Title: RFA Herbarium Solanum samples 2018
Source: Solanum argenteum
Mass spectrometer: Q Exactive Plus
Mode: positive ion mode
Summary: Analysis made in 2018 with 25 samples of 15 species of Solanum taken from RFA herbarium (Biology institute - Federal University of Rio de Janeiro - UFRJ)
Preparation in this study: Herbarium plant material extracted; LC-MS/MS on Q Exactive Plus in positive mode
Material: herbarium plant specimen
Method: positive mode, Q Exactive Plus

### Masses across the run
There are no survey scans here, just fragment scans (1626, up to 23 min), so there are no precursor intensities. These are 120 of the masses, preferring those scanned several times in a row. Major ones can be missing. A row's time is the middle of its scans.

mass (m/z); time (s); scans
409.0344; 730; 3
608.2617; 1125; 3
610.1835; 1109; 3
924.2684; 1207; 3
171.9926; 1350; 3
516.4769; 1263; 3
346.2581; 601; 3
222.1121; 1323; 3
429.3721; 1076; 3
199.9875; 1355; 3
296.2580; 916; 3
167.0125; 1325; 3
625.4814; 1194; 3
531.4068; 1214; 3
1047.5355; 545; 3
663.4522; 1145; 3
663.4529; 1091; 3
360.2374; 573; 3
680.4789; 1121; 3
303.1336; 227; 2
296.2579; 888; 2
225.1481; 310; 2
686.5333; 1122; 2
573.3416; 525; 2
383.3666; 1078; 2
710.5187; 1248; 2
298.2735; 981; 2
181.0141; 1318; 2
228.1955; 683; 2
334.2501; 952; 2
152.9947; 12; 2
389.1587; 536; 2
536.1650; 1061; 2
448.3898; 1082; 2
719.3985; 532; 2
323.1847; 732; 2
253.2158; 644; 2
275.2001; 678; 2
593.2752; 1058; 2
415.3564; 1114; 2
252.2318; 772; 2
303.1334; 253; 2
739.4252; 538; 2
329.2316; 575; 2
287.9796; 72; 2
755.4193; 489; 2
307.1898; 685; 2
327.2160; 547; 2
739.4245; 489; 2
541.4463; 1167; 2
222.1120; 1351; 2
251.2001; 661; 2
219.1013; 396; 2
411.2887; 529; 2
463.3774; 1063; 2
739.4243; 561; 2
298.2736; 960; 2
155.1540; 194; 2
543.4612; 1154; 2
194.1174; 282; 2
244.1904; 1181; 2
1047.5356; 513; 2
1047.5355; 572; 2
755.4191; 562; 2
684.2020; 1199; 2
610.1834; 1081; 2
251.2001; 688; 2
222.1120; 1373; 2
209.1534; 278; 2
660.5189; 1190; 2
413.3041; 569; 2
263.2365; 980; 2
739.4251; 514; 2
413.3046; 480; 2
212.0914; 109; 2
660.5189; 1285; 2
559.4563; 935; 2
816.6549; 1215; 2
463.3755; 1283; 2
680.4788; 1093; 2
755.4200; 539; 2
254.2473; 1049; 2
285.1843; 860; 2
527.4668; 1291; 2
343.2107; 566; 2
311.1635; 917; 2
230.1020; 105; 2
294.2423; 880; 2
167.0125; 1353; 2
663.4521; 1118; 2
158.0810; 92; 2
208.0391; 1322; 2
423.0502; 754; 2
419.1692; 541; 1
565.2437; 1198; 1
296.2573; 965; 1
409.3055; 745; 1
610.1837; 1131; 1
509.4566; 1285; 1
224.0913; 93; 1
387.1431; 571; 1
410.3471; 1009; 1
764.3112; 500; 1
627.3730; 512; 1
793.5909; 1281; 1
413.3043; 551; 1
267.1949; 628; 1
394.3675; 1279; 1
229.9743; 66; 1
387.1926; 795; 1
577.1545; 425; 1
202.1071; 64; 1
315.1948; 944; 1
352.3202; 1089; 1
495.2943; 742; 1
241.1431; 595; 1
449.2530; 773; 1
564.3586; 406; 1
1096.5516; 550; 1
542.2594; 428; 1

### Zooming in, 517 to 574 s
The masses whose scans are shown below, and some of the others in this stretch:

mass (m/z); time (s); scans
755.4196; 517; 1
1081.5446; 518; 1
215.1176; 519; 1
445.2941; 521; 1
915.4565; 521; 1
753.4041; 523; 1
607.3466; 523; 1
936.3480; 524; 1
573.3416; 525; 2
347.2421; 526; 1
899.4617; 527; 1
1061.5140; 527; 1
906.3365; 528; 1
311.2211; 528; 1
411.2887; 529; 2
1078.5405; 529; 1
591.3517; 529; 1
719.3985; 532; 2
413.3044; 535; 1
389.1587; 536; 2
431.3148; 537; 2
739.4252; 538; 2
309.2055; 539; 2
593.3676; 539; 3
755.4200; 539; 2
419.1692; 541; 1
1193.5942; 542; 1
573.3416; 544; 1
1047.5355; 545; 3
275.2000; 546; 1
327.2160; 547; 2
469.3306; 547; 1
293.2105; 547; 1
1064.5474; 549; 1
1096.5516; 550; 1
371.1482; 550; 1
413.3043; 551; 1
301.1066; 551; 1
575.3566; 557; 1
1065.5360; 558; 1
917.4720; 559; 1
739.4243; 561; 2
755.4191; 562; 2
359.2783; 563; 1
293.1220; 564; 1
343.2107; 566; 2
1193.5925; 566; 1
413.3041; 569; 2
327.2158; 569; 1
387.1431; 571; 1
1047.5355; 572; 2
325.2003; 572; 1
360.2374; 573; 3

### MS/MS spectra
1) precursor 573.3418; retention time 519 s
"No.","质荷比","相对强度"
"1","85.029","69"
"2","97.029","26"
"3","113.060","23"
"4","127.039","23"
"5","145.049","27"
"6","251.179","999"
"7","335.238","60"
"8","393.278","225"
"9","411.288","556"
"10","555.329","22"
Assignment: Ion formula C33H49O8+; adduct and structure open.
Peaks:
m/z 411.288 C27H39O3+ (loss of C6H10O5)
m/z 393.278 C27H37O2+ (loss of C6H12O6)
m/z 251.179 C19H23+
m/z 85.029 C4H5O2+

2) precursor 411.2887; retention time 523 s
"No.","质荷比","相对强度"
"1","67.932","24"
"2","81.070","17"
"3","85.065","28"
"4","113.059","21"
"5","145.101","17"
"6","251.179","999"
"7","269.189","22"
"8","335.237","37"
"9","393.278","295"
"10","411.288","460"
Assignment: Ion formula C27H39O3+; adduct and structure open. Class: Steroids and steroid derivatives.
Peaks:
m/z 411.288 precursor
m/z 393.278 C27H37O2+ (loss of H2O)
m/z 251.179 C19H23+ (loss of C8H16O3)

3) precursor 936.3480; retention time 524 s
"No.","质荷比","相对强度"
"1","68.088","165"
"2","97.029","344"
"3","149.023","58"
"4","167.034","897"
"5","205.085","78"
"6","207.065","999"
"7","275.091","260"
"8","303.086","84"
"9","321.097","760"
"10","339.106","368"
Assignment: C44H58NO21+; most likely C44H54O21 as [M+NH4]+. No structure assigned. Class: Lignan glycosides.
Ranked candidates for C44H54O21 [M+NH4]+:
0.21 COc1cc(C=CC(=O)OCC2(O)COC(OCC3OC(Oc4c(OC)cc(C5OCC6C(c7cc(OC)c(O)c(OC)c7)OCC56)cc4OC)C(O)C(O)C3O)C2O)cc(OC)c1O
0.05 COc1cc(C=CC(=O)OCC2(O)COC(OC3C(Oc4c(OC)cc(C5OCC6C(c7cc(OC)c(O)c(OC)c7)OCC56)cc4OC)OC(CO)C(O)C3O)C2O)cc(OC)c1O (in silico)
0.74 other
Peaks:
m/z 339.106 C16H19O8+
m/z 321.097 C16H17O7+
m/z 303.086 C16H15O6+
m/z 275.091 C15H15O5+
m/z 207.065 C11H11O4+
m/z 205.085 C12H13O3+
m/z 167.034 C8H7O4+
m/z 149.023 C8H5O3+
m/z 97.029 C5H5O2+

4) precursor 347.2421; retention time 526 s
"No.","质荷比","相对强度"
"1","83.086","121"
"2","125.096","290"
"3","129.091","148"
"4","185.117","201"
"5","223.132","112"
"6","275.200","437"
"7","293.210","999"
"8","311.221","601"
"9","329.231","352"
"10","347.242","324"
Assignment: C18H35O6+; most likely C18H34O6 as [M+H]+. No structure assigned.
Peaks:
m/z 347.242 precursor
m/z 329.231 C18H33O5+ (loss of H2O)
m/z 311.221 C18H31O4+ (loss of 2 H2O)
m/z 293.210 C18H29O3+ (loss of 3 H2O)
m/z 275.200 C18H27O2+
m/z 185.117 C10H17O3+ (loss of C8H18O3)
m/z 129.091 C7H13O2+
m/z 125.096 C8H13O+
m/z 83.086 C6H11+

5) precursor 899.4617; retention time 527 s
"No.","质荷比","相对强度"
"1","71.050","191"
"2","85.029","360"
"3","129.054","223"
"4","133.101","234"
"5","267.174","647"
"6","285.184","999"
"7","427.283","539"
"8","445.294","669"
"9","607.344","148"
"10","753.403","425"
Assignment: C45H71O18+; most likely C45H70O18 as [M+H]+. No structure assigned. Class: Steroids and steroid derivatives.
Peaks:
m/z 753.403 C39H61O14+ (loss of C6H10O4)
m/z 445.294 C27H41O5+
m/z 427.283 C27H39O4+
m/z 285.184 C19H25O2+
m/z 267.174 C19H23O+
m/z 133.101 C10H13+
m/z 129.054 C6H9O3+
m/z 85.029 C4H5O2+
m/z 71.050 C4H7O+

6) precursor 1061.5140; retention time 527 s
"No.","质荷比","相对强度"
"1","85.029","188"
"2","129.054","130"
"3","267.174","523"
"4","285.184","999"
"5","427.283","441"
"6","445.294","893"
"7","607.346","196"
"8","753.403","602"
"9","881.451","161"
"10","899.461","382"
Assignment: Ion formula C51H81O23+; adduct and structure open. Class: Steroids and steroid derivatives.
Peaks:
m/z 899.461 C45H71O18+ (loss of C6H10O5)
m/z 881.451 C45H69O17+ (loss of C6H12O6)
m/z 753.403 C39H61O14+
m/z 607.346 C33H51O10+
m/z 445.294 C27H41O5+
m/z 427.283 C27H39O4+
m/z 285.184 C19H25O2+
m/z 267.174 C19H23O+
m/z 129.054 C6H9O3+
m/z 85.029 C4H5O2+

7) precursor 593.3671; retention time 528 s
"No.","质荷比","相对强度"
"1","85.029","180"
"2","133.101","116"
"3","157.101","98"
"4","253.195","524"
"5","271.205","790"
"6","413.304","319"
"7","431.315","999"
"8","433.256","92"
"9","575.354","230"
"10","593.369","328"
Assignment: Ion formula C33H53O9+; adduct and structure open. Class: Steroids and steroid derivatives.
Peaks:
m/z 593.369 precursor
m/z 431.315 C27H43O4+ (loss of C6H10O5)
m/z 413.304 C27H41O3+ (loss of C6H12O6)
m/z 271.205 C19H27O+
m/z 253.195 C19H25+
m/z 157.101 C12H13+
m/z 133.101 C10H13+
m/z 85.029 C4H5O2+

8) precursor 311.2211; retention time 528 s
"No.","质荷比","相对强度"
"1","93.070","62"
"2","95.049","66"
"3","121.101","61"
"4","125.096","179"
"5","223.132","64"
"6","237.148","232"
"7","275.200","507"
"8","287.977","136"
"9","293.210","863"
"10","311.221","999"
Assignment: Ion formula C18H31O4+; adduct and structure open.
Peaks:
m/z 311.221 precursor
m/z 293.210 C18H29O3+ (loss of H2O)
m/z 275.200 C18H27O2+ (loss of 2 H2O)
m/z 237.148 C14H21O3+ (loss of C4H10O)
m/z 223.132 C13H19O3+ (loss of C5H12O)
m/z 125.096 C8H13O+ (loss of C10H18O3)
m/z 121.101 C9H13+ (loss of C9H18O4)
m/z 95.049 C6H7O+
m/z 93.070 C7H9+

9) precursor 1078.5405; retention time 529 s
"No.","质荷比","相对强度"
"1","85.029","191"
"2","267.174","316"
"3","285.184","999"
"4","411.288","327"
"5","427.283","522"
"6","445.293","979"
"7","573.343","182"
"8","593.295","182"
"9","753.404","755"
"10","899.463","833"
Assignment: C51H84NO23+; most likely C51H80O23 as [M+NH4]+. No structure assigned. Class: Steroids and steroid derivatives.
Peaks:
m/z 899.463 C45H71O18+ (loss of C6H13NO5)
m/z 753.404 C39H61O14+
m/z 593.295 C31H45O11+
m/z 445.293 C27H41O5+
m/z 427.283 C27H39O4+
m/z 411.288 C27H39O3+
m/z 285.184 C19H25O2+
m/z 267.174 C19H23O+
m/z 85.029 C4H5O2+

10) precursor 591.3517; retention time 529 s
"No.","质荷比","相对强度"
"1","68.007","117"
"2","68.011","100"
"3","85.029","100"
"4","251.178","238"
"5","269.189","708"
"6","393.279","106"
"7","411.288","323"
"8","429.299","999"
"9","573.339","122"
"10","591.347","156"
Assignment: Ion formula C33H51O9+; adduct and structure open.
Peaks:
m/z 591.347 precursor
m/z 429.299 C27H41O4+ (loss of C6H10O5)
m/z 411.288 C27H39O3+ (loss of C6H12O6)
m/z 393.279 C27H37O2+ (loss of C6H14O7)
m/z 269.189 C19H25O+
m/z 251.178 C19H23+
m/z 85.029 C4H5O2+

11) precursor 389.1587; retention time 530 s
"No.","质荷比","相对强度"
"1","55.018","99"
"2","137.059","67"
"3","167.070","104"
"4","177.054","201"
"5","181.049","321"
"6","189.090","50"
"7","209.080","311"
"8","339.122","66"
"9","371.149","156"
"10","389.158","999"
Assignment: C21H25O7+; most likely C21H24O7 as [M+H]+. No structure assigned. Class: Furanoid lignans.
Ranked candidates for C21H24O7 [M+H]+:
0.12 Medioresil, COc1cc(C2OCC3C(c4cc(OC)c(O)c(OC)c4)OCC23)ccc1O
0.11 COc1cc(CC2COCC2C(=O)c2cc(OC)c(O)c(OC)c2)ccc1O (in silico)
0.77 other
Peaks:
m/z 389.158 precursor
m/z 371.149 C21H23O6+ (loss of H2O)
m/z 339.122 C20H19O5+
m/z 209.080 C11H13O4+ (loss of C10H12O3)
m/z 189.090 C12H13O2+
m/z 181.049 C9H9O4+
m/z 177.054 C10H9O3+
m/z 167.070 C9H11O3+
m/z 137.059 C8H9O2+
m/z 55.018 C3H3O+

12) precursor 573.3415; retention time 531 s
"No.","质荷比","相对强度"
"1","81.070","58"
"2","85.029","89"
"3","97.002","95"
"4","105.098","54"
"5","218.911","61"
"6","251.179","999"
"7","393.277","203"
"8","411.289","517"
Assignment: Ion formula C33H49O8+; adduct and structure open.
Peaks:
m/z 411.289 C27H39O3+ (loss of C6H10O5)
m/z 251.179 C19H23+
m/z 85.029 C4H5O2+
m/z 81.070 C6H9+

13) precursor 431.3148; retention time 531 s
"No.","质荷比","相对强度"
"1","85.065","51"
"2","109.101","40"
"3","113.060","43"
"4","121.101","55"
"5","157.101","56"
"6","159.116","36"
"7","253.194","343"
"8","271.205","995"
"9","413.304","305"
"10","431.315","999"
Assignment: Ion formula C27H43O4+; adduct and structure open. Class: Steroids and steroid derivatives.
Peaks:
m/z 431.315 precursor
m/z 413.304 C27H41O3+ (loss of H2O)
m/z 271.205 C19H27O+ (loss of C8H16O3)
m/z 253.194 C19H25+ (loss of C8H18O4)
m/z 157.101 C12H13+
m/z 121.101 C9H13+
m/z 113.060 C6H9O2+
m/z 109.101 C8H13+
m/z 85.065 C5H9O+

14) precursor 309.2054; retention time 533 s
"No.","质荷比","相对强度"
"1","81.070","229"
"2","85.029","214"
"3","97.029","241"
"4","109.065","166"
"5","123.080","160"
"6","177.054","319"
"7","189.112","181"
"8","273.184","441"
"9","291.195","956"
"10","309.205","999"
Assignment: Ion formula C18H29O4+; adduct and structure open.
Peaks:
m/z 309.205 precursor
m/z 291.195 C18H27O3+ (loss of H2O)
m/z 273.184 C18H25O2+ (loss of 2 H2O)
m/z 189.112 C9H17O4+ (loss of C9H12)
m/z 123.080 C8H11O+ (loss of C10H18O3)
m/z 109.065 C7H9O+
m/z 97.029 C5H5O2+
m/z 85.029 C4H5O2+
m/z 81.070 C6H9+

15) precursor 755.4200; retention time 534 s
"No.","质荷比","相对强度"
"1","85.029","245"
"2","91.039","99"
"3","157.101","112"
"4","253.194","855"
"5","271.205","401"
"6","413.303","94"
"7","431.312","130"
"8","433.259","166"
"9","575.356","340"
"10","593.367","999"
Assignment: [M+H]+ of C39H62O14; a weak lead is CC1C2C(CC3C4CC=C5CC(OC6OC(CO)C(O)C(O)C6O)CCC5(C)C4CCC32C)OC12CCC(C)(COC1OC(CO)C(O)C(O)C1O)O2 or something close to it. Class: Steroids and steroid derivatives.
Ranked candidates for C39H62O14 [M+H]+:
0.13 CC1C2C(CC3C4CC=C5CC(OC6OC(CO)C(O)C(O)C6O)CCC5(C)C4CCC32C)OC12CCC(C)(COC1OC(CO)C(O)C(O)C1O)O2
0.87 other
Peaks:
m/z 593.367 C33H53O9+ (loss of C6H10O5)
m/z 575.356 C33H51O8+ (loss of C6H12O6)
m/z 433.259 C25H37O6+
m/z 271.205 C19H27O+
m/z 253.194 C19H25+
m/z 157.101 C12H13+
m/z 91.039 C3H7O3+
m/z 85.029 C4H5O2+

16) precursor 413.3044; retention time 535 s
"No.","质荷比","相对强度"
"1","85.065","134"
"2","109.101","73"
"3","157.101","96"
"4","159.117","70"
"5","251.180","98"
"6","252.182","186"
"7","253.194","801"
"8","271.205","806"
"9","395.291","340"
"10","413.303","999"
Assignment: Ion formula C27H41O3+; adduct and structure open. Class: Steroids and steroid derivatives.
Peaks:
m/z 413.303 precursor
m/z 271.205 C19H27O+ (loss of C8H14O2)
m/z 253.194 C19H25+ (loss of C8H16O3)
m/z 251.180 C19H23+ (loss of C8H18O3)
m/z 159.117 C12H15+
m/z 157.101 C12H13+
m/z 109.101 C8H13+
m/z 85.065 C5H9O+

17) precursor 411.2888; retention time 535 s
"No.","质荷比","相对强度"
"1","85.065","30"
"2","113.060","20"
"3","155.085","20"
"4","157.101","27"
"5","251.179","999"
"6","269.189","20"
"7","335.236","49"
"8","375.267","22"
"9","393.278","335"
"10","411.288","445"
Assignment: Ion formula C27H39O3+; adduct and structure open. Class: Steroids and steroid derivatives.
Peaks:
m/z 411.288 precursor
m/z 393.278 C27H37O2+ (loss of H2O)
m/z 335.236 C24H31O+ (loss of C3H8O2)
m/z 251.179 C19H23+ (loss of C8H16O3)

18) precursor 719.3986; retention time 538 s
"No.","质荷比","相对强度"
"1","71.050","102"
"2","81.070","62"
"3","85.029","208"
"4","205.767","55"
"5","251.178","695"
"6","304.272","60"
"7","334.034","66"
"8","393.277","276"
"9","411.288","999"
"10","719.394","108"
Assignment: Ion formula C39H59O12+; adduct and structure open.
Peaks:
m/z 719.394 precursor
m/z 411.288 C27H39O3+
m/z 393.277 C27H37O2+
m/z 251.178 C19H23+
m/z 85.029 C4H5O2+
m/z 81.070 C6H9+
m/z 71.050 C4H7O+

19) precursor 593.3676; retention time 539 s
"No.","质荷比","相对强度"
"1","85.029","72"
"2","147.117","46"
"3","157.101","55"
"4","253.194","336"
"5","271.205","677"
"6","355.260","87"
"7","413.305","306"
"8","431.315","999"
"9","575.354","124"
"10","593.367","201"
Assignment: Ion formula C33H53O9+; adduct and structure open. Class: Steroids and steroid derivatives.
Peaks:
m/z 593.367 precursor
m/z 431.315 C27H43O4+ (loss of C6H10O5)
m/z 413.305 C27H41O3+ (loss of C6H12O6)
m/z 271.205 C19H27O+
m/z 253.194 C19H25+
m/z 157.101 C12H13+
m/z 147.117 C11H15+
m/z 85.029 C4H5O2+

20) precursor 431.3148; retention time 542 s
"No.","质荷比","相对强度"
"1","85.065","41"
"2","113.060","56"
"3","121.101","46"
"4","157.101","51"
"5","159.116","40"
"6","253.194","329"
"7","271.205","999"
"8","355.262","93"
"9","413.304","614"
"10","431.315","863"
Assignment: Ion formula C27H43O4+; adduct and structure open. Class: Steroids and steroid derivatives.
Peaks:
m/z 431.315 precursor
m/z 413.304 C27H41O3+ (loss of H2O)
m/z 355.262 C24H35O2+ (loss of C3H8O2)
m/z 271.205 C19H27O+ (loss of C8H16O3)
m/z 253.194 C19H25+ (loss of C8H18O4)
m/z 157.101 C12H13+
m/z 121.101 C9H13+
m/z 113.060 C6H9O2+
m/z 85.065 C5H9O+

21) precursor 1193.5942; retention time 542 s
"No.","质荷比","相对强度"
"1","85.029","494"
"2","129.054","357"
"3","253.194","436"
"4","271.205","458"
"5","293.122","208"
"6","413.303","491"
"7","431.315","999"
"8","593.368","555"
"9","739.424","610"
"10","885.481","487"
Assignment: [M+H]+ of C57H92O26; a weak lead is CC1OC(OC2C(C)OC(OC3C(CO)OC(OC4CCC5(C)C(=CCC6C5CCC5(C)C6CC6OC7(CCC(C)(COC8OC(CO)C(O)C(O)C8O)O7)C(C)C65)C4)C(OC4OC(C)C(O)C(O)C4O)C3O)C(O)C2O)C(O)C(O)C1O or something close to it. Class: Steroids and steroid derivatives.
Ranked candidates for C57H92O26 [M+H]+:
0.28 CC1OC(OC2C(C)OC(OC3C(CO)OC(OC4CCC5(C)C(=CCC6C5CCC5(C)C6CC6OC7(CCC(C)(COC8OC(CO)C(O)C(O)C8O)O7)C(C)C65)C4)C(OC4OC(C)C(O)C(O)C4O)C3O)C(O)C2O)C(O)C(O)C1O
0.03 C=C(CCC1OC2CC3C4CC=C5CC(OC6OC(CO)C(OC7OC(C)C(OC8OC(C)C(O)C(O)C8O)C(O)C7O)C(O)C6OC6OC(C)C(O)C(O)C6O)CCC5(C)C4CCC3(C)C2(O)C1C)COC1OC(CO)C(O)C(O)C1O
0.69 other
Peaks:
m/z 885.481 C45H73O17+
m/z 739.424 C39H63O13+
m/z 431.315 C27H43O4+
m/z 413.303 C27H41O3+
m/z 293.122 C12H21O8+
m/z 271.205 C19H27O+
m/z 253.194 C19H25+
m/z 129.054 C6H9O3+
m/z 85.029 C4H5O2+

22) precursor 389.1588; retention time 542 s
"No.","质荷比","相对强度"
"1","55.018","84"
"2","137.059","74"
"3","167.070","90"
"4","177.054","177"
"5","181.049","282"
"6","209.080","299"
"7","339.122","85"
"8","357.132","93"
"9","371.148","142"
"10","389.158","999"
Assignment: C21H25O7+; most likely C21H24O7 as [M+H]+. No structure assigned. Class: Furanoid lignans.
Ranked candidates for C21H24O7 [M+H]+:
0.12 Medioresil, COc1cc(C2OCC3C(c4cc(OC)c(O)c(OC)c4)OCC23)ccc1O
0.11 COc1cc(CC2COCC2C(=O)c2cc(OC)c(O)c(OC)c2)ccc1O (in silico)
0.77 other
Peaks:
m/z 389.158 precursor
m/z 371.148 C21H23O6+ (loss of H2O)
m/z 357.132 C20H21O6+ (loss of CH4O)
m/z 339.122 C20H19O5+
m/z 209.080 C11H13O4+ (loss of C10H12O3)
m/z 181.049 C9H9O4+
m/z 177.054 C10H9O3+
m/z 167.070 C9H11O3+
m/z 137.059 C8H9O2+
m/z 55.018 C3H3O+

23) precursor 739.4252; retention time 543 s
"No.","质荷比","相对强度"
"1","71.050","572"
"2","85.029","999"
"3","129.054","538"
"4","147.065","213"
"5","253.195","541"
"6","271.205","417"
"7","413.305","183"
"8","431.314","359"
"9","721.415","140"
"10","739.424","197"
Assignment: Ion formula C39H63O13+; adduct and structure open. Class: Steroids and steroid derivatives.
Peaks:
m/z 739.424 precursor
m/z 721.415 C39H61O12+ (loss of H2O)
m/z 431.314 C27H43O4+
m/z 413.305 C27H41O3+
m/z 271.205 C19H27O+
m/z 253.195 C19H25+
m/z 147.065 C6H11O4+
m/z 129.054 C6H9O3+
m/z 85.029 C4H5O2+
m/z 71.050 C4H7O+

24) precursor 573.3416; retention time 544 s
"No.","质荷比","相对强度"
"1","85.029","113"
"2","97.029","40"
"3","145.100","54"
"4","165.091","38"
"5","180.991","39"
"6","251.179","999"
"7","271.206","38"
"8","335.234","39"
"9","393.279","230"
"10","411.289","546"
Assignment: Ion formula C33H49O8+; adduct and structure open.
Peaks:
m/z 411.289 C27H39O3+ (loss of C6H10O5)
m/z 393.279 C27H37O2+ (loss of C6H12O6)
m/z 251.179 C19H23+
m/z 145.100 C11H13+
m/z 85.029 C4H5O2+

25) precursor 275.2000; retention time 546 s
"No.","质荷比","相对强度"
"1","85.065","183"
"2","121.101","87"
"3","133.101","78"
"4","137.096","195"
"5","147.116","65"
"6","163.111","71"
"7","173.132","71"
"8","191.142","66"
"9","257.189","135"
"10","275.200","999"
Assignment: Ion formula C18H27O2+; adduct and structure open.
Peaks:
m/z 275.200 precursor
m/z 257.189 C18H25O+ (loss of H2O)
m/z 191.142 C13H19O+ (loss of C5H8O)
m/z 173.132 C13H17+ (loss of C5H10O2)
m/z 163.111 C11H15O+ (loss of C7H12O)
m/z 147.116 C11H15+ (loss of C7H12O2)
m/z 137.096 C9H13O+ (loss of C9H14O)
m/z 133.101 C10H13+ (loss of C8H14O2)
m/z 121.101 C9H13+ (loss of C9H14O2)
m/z 85.065 C5H9O+ (loss of C13H18O)

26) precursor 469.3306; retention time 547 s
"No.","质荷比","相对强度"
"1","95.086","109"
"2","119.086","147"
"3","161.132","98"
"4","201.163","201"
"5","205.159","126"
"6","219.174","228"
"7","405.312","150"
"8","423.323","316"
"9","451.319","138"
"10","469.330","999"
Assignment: Ion formula C30H45O4+; adduct and structure open. Class: Prenol lipids.
Peaks:
m/z 469.330 precursor
m/z 451.319 C30H43O3+ (loss of H2O)
m/z 219.174 C15H23O+
m/z 205.159 C14H21O+
m/z 201.163 C15H21+
m/z 161.132 C12H17+
m/z 119.086 C9H11+
m/z 95.086 C7H11+

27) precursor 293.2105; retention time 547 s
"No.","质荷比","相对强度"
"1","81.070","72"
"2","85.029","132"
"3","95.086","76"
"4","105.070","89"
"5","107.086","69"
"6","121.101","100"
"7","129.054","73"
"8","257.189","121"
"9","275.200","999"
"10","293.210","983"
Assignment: Ion formula C18H29O3+; adduct and structure open.
Peaks:
m/z 293.210 precursor
m/z 275.200 C18H27O2+ (loss of H2O)
m/z 257.189 C18H25O+ (loss of 2 H2O)
m/z 129.054 C6H9O3+ (loss of C12H20)
m/z 121.101 C9H13+ (loss of C9H16O3)
m/z 107.086 C8H11+ (loss of C10H18O3)
m/z 105.070 C8H9+ (loss of C10H20O3)
m/z 95.086 C7H11+ (loss of C11H18O3)
m/z 85.029 C4H5O2+
m/z 81.070 C6H9+

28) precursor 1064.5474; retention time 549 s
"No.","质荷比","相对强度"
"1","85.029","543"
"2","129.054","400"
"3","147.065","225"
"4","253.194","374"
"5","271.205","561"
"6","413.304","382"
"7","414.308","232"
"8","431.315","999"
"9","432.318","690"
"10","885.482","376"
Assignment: Small ions: 147.065 C6H11O4+, 129.054 C6H9O3+, 85.029 C4H5O2+.

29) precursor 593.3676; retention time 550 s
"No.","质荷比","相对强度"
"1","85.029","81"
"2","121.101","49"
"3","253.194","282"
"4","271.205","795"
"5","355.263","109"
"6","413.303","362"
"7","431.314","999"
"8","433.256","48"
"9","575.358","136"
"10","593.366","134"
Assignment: Ion formula C33H53O9+; adduct and structure open. Class: Steroids and steroid derivatives.
Peaks:
m/z 593.366 precursor
m/z 575.358 C33H51O8+ (loss of H2O)
m/z 431.314 C27H43O4+ (loss of C6H10O5)
m/z 413.303 C27H41O3+ (loss of C6H12O6)
m/z 355.263 C24H35O2+
m/z 271.205 C19H27O+
m/z 253.194 C19H25+
m/z 121.101 C9H13+
m/z 85.029 C4H5O2+

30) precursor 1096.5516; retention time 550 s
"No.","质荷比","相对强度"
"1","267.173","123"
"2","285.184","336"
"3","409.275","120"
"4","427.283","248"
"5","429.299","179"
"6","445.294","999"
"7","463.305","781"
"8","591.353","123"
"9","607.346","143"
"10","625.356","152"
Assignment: C51H86NO24+; most likely C51H82O24 as [M+NH4]+. No structure assigned. Class: Steroids and steroid derivatives.
Peaks:
m/z 625.356 C33H53O11+
m/z 607.346 C33H51O10+
m/z 463.305 C27H43O6+
m/z 445.294 C27H41O5+
m/z 429.299 C27H41O4+
m/z 427.283 C27H39O4+
m/z 409.275 C30H35N+•
m/z 285.184 C19H25O2+
m/z 267.173 C19H23O+

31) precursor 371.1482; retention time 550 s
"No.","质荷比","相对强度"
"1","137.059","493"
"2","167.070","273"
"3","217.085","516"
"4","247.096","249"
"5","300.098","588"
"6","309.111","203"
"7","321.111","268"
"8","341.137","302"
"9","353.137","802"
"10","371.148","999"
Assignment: Ion formula C21H23O6+; adduct and structure open.
Peaks:
m/z 371.148 precursor
m/z 353.137 C21H21O5+ (loss of H2O)
m/z 341.137 C20H21O5+ (loss of CH2O)
m/z 321.111 C20H17O4+
m/z 309.111 C19H17O4+ (loss of C2H6O2)
m/z 300.098 C17H16O5+•
m/z 247.096 C14H15O4+ (loss of C7H8O2)
m/z 217.085 C13H13O3+ (loss of C8H10O3)
m/z 167.070 C9H11O3+
m/z 137.059 C8H9O2+

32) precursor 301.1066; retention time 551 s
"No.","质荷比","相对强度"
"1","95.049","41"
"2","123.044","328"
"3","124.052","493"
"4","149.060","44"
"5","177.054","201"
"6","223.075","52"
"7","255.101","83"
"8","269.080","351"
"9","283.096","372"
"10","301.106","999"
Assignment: Ion formula C17H17O5+; adduct and structure open.
Peaks:
m/z 301.106 precursor
m/z 283.096 C17H15O4+ (loss of H2O)
m/z 269.080 C16H13O4+ (loss of CH4O)
m/z 255.101 C16H15O3+ (loss of CH2O2)
m/z 223.075 C15H11O2+ (loss of C2H6O3)
m/z 177.054 C10H9O3+ (loss of C7H8O2)
m/z 149.060 C9H9O2+ (loss of C8H8O3)
m/z 124.052 C7H8O2+•
m/z 123.044 C7H7O2+ (loss of C10H10O3)
m/z 95.049 C6H7O+

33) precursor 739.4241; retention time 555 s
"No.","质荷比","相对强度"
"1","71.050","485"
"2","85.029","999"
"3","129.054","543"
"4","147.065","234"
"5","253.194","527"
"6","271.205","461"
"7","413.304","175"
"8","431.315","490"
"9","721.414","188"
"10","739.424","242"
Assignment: [M+H]+ of C39H62O13; a weak lead is CC1OC(OC2C(OC3CCC4(C)C(=CCC5C4CCC4(C)C5CC5OC6(CCC(CO)CO6)C(C)C54)C3)OC(CO)C(O)C2O)C(O)C(O)C1O or something close to it.
Peaks:
m/z 739.424 precursor
m/z 721.414 C39H61O12+ (loss of H2O)
m/z 431.315 C27H43O4+
m/z 413.304 C27H41O3+
m/z 271.205 C19H27O+
m/z 253.194 C19H25+
m/z 147.065 C6H11O4+
m/z 129.054 C6H9O3+
m/z 85.029 C4H5O2+
m/z 71.050 C4H7O+

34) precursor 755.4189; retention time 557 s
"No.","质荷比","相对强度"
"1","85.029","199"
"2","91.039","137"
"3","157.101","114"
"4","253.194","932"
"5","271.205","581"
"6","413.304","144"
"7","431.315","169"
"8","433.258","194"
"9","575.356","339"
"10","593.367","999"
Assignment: [M+H]+ of C39H62O14; a weak lead is CC1C2C(CC3C4CC=C5CC(OC6OC(CO)C(O)C(O)C6O)CCC5(C)C4CCC32C)OC12CCC(C)(COC1OC(CO)C(O)C(O)C1O)O2 or something close to it.
Ranked candidates for C39H62O14 [M+H]+:
0.13 CC1C2C(CC3C4CC=C5CC(OC6OC(CO)C(O)C(O)C6O)CCC5(C)C4CCC32C)OC12CCC(C)(COC1OC(CO)C(O)C(O)C1O)O2
0.87 other
Peaks:
m/z 593.367 C33H53O9+ (loss of C6H10O5)
m/z 575.356 C33H51O8+ (loss of C6H12O6)
m/z 433.258 C25H37O6+
m/z 431.315 C27H43O4+
m/z 413.304 C27H41O3+
m/z 271.205 C19H27O+
m/z 253.194 C19H25+
m/z 157.101 C12H13+
m/z 91.039 C3H7O3+
m/z 85.029 C4H5O2+

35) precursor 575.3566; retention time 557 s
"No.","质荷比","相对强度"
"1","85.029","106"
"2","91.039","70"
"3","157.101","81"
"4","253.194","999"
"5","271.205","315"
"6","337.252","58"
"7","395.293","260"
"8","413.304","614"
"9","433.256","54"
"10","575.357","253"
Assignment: Ion formula C33H51O8+; adduct and structure open.
Peaks:
m/z 575.357 precursor
m/z 413.304 C27H41O3+ (loss of C6H10O5)
m/z 395.293 C27H39O2+ (loss of C6H12O6)
m/z 337.252 C24H33O+
m/z 271.205 C19H27O+
m/z 253.194 C19H25+
m/z 157.101 C12H13+
m/z 91.039 C3H7O3+
m/z 85.029 C4H5O2+

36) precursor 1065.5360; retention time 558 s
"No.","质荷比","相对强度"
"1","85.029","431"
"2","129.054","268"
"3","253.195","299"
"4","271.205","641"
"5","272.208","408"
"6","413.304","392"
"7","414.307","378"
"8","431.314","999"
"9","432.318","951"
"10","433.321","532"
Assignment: Small ions: 129.054 C6H9O3+, 85.029 C4H5O2+.

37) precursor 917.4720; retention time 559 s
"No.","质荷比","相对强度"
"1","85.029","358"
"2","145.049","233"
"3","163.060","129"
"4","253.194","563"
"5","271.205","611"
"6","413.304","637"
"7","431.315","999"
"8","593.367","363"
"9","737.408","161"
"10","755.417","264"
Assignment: Ion formula C45H73O19+; adduct and structure open. Class: Steroids and steroid derivatives.
Peaks:
m/z 737.408 C39H61O13+ (loss of C6H12O6)
m/z 593.367 C33H53O9+
m/z 431.315 C27H43O4+
m/z 413.304 C27H41O3+
m/z 271.205 C19H27O+
m/z 253.194 C19H25+
m/z 163.060 C6H11O5+
m/z 145.049 C6H9O4+
m/z 85.029 C4H5O2+

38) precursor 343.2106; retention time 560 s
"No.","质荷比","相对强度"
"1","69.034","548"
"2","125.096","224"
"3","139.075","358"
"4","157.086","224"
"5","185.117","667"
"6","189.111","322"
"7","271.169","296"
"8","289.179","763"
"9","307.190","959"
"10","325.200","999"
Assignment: Ion formula C18H31O6+; adduct and structure open.
Peaks:
m/z 325.200 C18H29O5+ (loss of H2O)
m/z 307.190 C18H27O4+ (loss of 2 H2O)
m/z 289.179 C18H25O3+ (loss of 3 H2O)
m/z 271.169 C18H23O2+
m/z 189.111 C9H17O4+ (loss of C9H14O2)
m/z 185.117 C10H17O3+ (loss of C8H14O3)
m/z 157.086 C8H13O3+ (loss of C10H18O3)
m/z 139.075 C8H11O2+
m/z 125.096 C8H13O+
m/z 69.034 C4H5O+

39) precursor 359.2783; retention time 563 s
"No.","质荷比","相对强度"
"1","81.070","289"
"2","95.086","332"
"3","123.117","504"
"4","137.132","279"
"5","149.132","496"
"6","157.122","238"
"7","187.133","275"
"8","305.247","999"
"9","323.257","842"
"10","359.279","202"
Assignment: Ion formula C20H39O5+; adduct and structure open.
Peaks:
m/z 359.279 precursor
m/z 323.257 C20H35O3+ (loss of 2 H2O)
m/z 305.247 C20H33O2+ (loss of 3 H2O)
m/z 187.133 C10H19O3+ (loss of C10H20O2)
m/z 157.122 C9H17O2+
m/z 149.132 C11H17+
m/z 137.132 C10H17+
m/z 123.117 C9H15+
m/z 95.086 C7H11+
m/z 81.070 C6H9+

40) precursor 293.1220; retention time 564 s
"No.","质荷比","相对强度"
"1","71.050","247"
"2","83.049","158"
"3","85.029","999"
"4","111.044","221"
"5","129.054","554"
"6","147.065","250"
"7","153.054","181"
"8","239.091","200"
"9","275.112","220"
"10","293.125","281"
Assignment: Ion formula C12H21O8+; adduct and structure open. Possibly formed in the source.
Peaks:
m/z 293.125 precursor
m/z 275.112 C12H19O7+ (loss of H2O)
m/z 239.091 C12H15O5+ (loss of 3 H2O)
m/z 153.054 C8H9O3+
m/z 147.065 C6H11O4+ (loss of C6H10O4)
m/z 129.054 C6H9O3+ (loss of C6H12O5)
m/z 111.044 C6H7O2+ (loss of C6H14O6)
m/z 85.029 C4H5O2+
m/z 83.049 C5H7O+
m/z 71.050 C4H7O+

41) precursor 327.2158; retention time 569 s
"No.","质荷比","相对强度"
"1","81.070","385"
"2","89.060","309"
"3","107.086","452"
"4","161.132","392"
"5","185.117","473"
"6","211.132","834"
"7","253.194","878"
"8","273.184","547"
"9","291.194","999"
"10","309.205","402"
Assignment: Ion formula probably C18H31O5+.
Peaks:
m/z 273.184 C18H25O2+ (loss of 3 H2O)
m/z 211.132 C12H19O3+ (loss of C6H12O2)
m/z 185.117 C10H17O3+ (loss of C8H14O2)
m/z 161.132 C12H17+ (loss of C6H14O5)
m/z 107.086 C8H11+
m/z 81.070 C6H9+

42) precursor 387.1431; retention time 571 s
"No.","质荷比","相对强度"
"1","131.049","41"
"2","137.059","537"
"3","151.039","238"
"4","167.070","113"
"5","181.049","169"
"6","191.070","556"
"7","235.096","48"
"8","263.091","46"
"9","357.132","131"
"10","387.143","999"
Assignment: Ion formula C21H23O7+; adduct and structure open.
Peaks:
m/z 387.143 precursor
m/z 357.132 C20H21O6+ (loss of CH2O)
m/z 263.091 C14H15O5+ (loss of C7H8O2)
m/z 235.096 C13H15O4+ (loss of C8H8O3)
m/z 191.070 C11H11O3+ (loss of C10H12O4)
m/z 181.049 C9H9O4+
m/z 167.070 C9H11O3+
m/z 151.039 C8H7O3+
m/z 137.059 C8H9O2+
m/z 131.049 C9H7O+

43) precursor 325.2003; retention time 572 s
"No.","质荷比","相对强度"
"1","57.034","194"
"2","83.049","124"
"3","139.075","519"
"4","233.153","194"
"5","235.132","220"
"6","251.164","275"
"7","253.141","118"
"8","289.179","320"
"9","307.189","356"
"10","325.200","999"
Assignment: Ion formula C18H29O5+; adduct and structure open.
Peaks:
m/z 325.200 precursor
m/z 307.189 C18H27O4+ (loss of H2O)
m/z 289.179 C18H25O3+ (loss of 2 H2O)
m/z 251.164 C15H23O3+ (loss of C3H6O2)
m/z 235.132 C14H19O3+ (loss of C4H10O2)
m/z 233.153 C15H21O2+ (loss of C3H8O3)
m/z 139.075 C8H11O2+ (loss of C10H18O3)
m/z 83.049 C5H7O+
m/z 57.034 C3H5O+

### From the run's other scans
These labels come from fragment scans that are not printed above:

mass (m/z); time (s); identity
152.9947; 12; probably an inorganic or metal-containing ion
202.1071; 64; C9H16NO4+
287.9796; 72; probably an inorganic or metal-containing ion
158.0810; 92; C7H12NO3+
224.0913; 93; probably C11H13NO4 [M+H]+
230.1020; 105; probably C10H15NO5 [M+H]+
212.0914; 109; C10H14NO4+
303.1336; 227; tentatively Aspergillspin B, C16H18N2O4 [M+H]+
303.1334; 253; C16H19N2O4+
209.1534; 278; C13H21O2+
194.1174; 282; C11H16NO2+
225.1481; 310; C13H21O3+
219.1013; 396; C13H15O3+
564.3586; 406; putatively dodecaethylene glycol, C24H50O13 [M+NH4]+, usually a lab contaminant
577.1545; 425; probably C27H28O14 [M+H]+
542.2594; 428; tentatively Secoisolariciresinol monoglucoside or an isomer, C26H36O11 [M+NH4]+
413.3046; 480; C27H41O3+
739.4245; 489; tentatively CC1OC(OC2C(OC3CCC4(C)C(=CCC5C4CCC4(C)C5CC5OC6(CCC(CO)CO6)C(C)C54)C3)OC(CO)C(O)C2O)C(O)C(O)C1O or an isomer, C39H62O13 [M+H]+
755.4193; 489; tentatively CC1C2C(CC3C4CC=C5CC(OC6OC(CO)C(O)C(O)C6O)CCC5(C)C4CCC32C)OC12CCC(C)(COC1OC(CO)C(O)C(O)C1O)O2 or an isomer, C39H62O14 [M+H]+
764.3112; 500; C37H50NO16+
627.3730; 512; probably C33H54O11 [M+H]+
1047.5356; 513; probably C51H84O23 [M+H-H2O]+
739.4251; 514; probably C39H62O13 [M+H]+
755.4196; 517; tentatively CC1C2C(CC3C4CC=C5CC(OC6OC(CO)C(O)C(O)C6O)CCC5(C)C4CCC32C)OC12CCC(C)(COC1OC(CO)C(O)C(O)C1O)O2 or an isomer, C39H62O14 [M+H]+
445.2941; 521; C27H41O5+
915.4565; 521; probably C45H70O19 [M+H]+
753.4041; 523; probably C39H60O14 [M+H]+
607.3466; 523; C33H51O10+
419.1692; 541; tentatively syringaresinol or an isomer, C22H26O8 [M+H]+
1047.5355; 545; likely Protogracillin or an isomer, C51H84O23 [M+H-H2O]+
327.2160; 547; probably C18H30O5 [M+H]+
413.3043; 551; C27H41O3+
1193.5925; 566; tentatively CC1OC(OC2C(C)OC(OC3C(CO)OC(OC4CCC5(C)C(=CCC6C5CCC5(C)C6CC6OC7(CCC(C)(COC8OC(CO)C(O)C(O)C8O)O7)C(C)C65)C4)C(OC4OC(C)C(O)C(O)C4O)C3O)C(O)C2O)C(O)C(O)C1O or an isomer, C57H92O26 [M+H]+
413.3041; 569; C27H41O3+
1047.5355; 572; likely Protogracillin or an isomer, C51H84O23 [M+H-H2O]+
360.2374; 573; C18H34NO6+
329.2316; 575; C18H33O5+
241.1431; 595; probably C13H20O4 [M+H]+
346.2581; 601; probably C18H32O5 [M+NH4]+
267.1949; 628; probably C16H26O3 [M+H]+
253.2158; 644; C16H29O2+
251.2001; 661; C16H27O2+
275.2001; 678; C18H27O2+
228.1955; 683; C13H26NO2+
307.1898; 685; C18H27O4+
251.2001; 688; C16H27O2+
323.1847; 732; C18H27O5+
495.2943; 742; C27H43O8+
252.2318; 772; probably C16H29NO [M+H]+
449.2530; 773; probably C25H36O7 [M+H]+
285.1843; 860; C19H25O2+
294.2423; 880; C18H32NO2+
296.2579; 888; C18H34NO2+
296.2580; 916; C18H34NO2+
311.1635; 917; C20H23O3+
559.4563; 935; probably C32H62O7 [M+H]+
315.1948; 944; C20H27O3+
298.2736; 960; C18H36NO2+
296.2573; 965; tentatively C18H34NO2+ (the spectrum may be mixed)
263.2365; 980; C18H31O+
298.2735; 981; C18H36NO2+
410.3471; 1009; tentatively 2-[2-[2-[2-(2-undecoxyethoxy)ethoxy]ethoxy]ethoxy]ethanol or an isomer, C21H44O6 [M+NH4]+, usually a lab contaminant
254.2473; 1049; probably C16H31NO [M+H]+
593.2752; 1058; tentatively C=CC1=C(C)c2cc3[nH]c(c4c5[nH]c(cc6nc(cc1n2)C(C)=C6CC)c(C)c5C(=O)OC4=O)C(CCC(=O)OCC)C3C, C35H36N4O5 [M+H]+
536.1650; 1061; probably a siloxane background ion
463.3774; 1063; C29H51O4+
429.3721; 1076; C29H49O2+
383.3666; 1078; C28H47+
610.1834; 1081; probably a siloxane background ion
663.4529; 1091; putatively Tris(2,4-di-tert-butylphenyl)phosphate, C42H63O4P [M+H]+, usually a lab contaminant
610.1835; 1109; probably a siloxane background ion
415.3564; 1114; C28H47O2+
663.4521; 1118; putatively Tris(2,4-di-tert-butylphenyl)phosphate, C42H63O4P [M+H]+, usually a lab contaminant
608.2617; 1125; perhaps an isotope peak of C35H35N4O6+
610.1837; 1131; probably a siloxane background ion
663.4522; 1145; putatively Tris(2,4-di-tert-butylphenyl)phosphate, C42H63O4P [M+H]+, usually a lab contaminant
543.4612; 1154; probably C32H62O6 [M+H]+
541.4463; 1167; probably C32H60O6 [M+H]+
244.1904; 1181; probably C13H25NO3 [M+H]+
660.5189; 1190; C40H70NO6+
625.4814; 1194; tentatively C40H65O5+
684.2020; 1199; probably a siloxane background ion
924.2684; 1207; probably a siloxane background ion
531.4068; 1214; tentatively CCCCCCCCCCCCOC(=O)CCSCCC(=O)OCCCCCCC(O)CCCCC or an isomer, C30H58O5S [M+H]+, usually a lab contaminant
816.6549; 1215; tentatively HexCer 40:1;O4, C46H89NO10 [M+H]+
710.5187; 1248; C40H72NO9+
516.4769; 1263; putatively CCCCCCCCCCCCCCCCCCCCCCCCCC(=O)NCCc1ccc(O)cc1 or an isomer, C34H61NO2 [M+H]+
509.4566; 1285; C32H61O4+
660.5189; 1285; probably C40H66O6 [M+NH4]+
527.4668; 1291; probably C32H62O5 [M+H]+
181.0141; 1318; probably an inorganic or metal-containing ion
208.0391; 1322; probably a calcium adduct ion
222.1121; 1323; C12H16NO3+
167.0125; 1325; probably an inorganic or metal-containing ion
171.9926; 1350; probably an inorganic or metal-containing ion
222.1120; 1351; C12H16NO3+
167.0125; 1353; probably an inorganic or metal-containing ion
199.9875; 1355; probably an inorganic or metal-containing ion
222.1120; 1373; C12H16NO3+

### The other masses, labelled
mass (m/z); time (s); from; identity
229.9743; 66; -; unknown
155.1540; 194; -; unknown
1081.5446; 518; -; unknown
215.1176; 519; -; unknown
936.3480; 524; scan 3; probably C44H54O21 [M+NH4]+
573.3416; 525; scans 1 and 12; C33H49O8+
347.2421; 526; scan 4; probably C18H34O6 [M+H]+
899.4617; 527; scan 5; probably C45H70O18 [M+H]+
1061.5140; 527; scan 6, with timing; probably [M+H]+ of the molecule that gives 1078.5405 (C51H80O23)
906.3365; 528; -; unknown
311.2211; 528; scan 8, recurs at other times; C18H31O4+ (perhaps background, or a peak's tail)
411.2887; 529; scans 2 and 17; C27H39O3+
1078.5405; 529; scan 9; probably C51H80O23 [M+NH4]+
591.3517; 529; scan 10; C33H51O9+
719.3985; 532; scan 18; C39H59O12+
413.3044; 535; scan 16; C27H41O3+
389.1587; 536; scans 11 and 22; probably C21H24O7 [M+H]+
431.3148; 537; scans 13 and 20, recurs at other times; C27H43O4+ (perhaps background, or a peak's tail)
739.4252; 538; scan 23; C39H63O13+
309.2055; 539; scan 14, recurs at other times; C18H29O4+ (perhaps background, or a peak's tail)
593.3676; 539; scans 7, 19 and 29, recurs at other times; C33H53O9+ (perhaps background, or a peak's tail)
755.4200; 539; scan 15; tentatively CC1C2C(CC3C4CC=C5CC(OC6OC(CO)C(O)C(O)C6O)CCC5(C)C4CCC32C)OC12CCC(C)(COC1OC(CO)C(O)C(O)C1O)O2 or an isomer, C39H62O14 [M+H]+
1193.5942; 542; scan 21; tentatively CC1OC(OC2C(C)OC(OC3C(CO)OC(OC4CCC5(C)C(=CCC6C5CCC5(C)C6CC6OC7(CCC(C)(COC8OC(CO)C(O)C(O)C8O)O7)C(C)C65)C4)C(OC4OC(C)C(O)C(O)C4O)C3O)C(O)C2O)C(O)C(O)C1O or an isomer, C57H92O26 [M+H]+
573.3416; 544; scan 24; C33H49O8+
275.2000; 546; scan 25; C18H27O2+
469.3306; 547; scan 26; C30H45O4+
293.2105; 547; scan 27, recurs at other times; C18H29O3+ (perhaps background, or a peak's tail)
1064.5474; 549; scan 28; unknown
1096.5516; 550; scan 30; probably C51H82O24 [M+NH4]+
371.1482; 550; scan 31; C21H23O6+
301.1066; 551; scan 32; C17H17O5+
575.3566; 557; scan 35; C33H51O8+
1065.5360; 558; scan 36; unknown
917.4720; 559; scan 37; C45H73O19+
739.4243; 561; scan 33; tentatively CC1OC(OC2C(OC3CCC4(C)C(=CCC5C4CCC4(C)C5CC5OC6(CCC(CO)CO6)C(C)C54)C3)OC(CO)C(O)C2O)C(O)C(O)C1O or an isomer, C39H62O13 [M+H]+
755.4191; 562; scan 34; tentatively CC1C2C(CC3C4CC=C5CC(OC6OC(CO)C(O)C(O)C6O)CCC5(C)C4CCC32C)OC12CCC(C)(COC1OC(CO)C(O)C(O)C1O)O2 or an isomer, C39H62O14 [M+H]+
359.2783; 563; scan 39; C20H39O5+
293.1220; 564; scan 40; C12H21O8+
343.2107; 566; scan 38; C18H31O6+
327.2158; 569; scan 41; tentatively C18H31O5+
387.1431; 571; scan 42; C21H23O7+
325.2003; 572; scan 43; C18H29O5+
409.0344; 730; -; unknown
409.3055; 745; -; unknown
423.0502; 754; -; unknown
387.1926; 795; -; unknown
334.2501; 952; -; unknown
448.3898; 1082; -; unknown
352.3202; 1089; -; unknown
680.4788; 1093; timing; probably [M+NH4]+ of the molecule that gives 663.4529 (putatively Tris(2,4-di-tert-butylphenyl)phosphate), usually a lab contaminant
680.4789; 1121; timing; probably [M+NH4]+ of the molecule that gives 663.4521 (putatively Tris(2,4-di-tert-butylphenyl)phosphate), usually a lab contaminant
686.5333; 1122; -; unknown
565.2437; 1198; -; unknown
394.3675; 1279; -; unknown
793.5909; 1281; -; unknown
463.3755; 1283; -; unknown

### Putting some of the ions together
- At 529 s, 2 masses probably come from one molecule, C51H80O23: 1078.5405 [M+NH4]+ and 1061.5140 [M+H]+.
- At 1091 s, 2 masses probably come from one molecule, putatively Tris(2,4-di-tert-butylphenyl)phosphate (C42H63O4P), usually a lab contaminant: 663.4529 [M+H]+ and 680.4788 [M+NH4]+.
- At 1118 s, 2 masses probably come from one molecule, putatively Tris(2,4-di-tert-butylphenyl)phosphate (C42H63O4P), usually a lab contaminant: 663.4521 [M+H]+ and 680.4789 [M+NH4]+.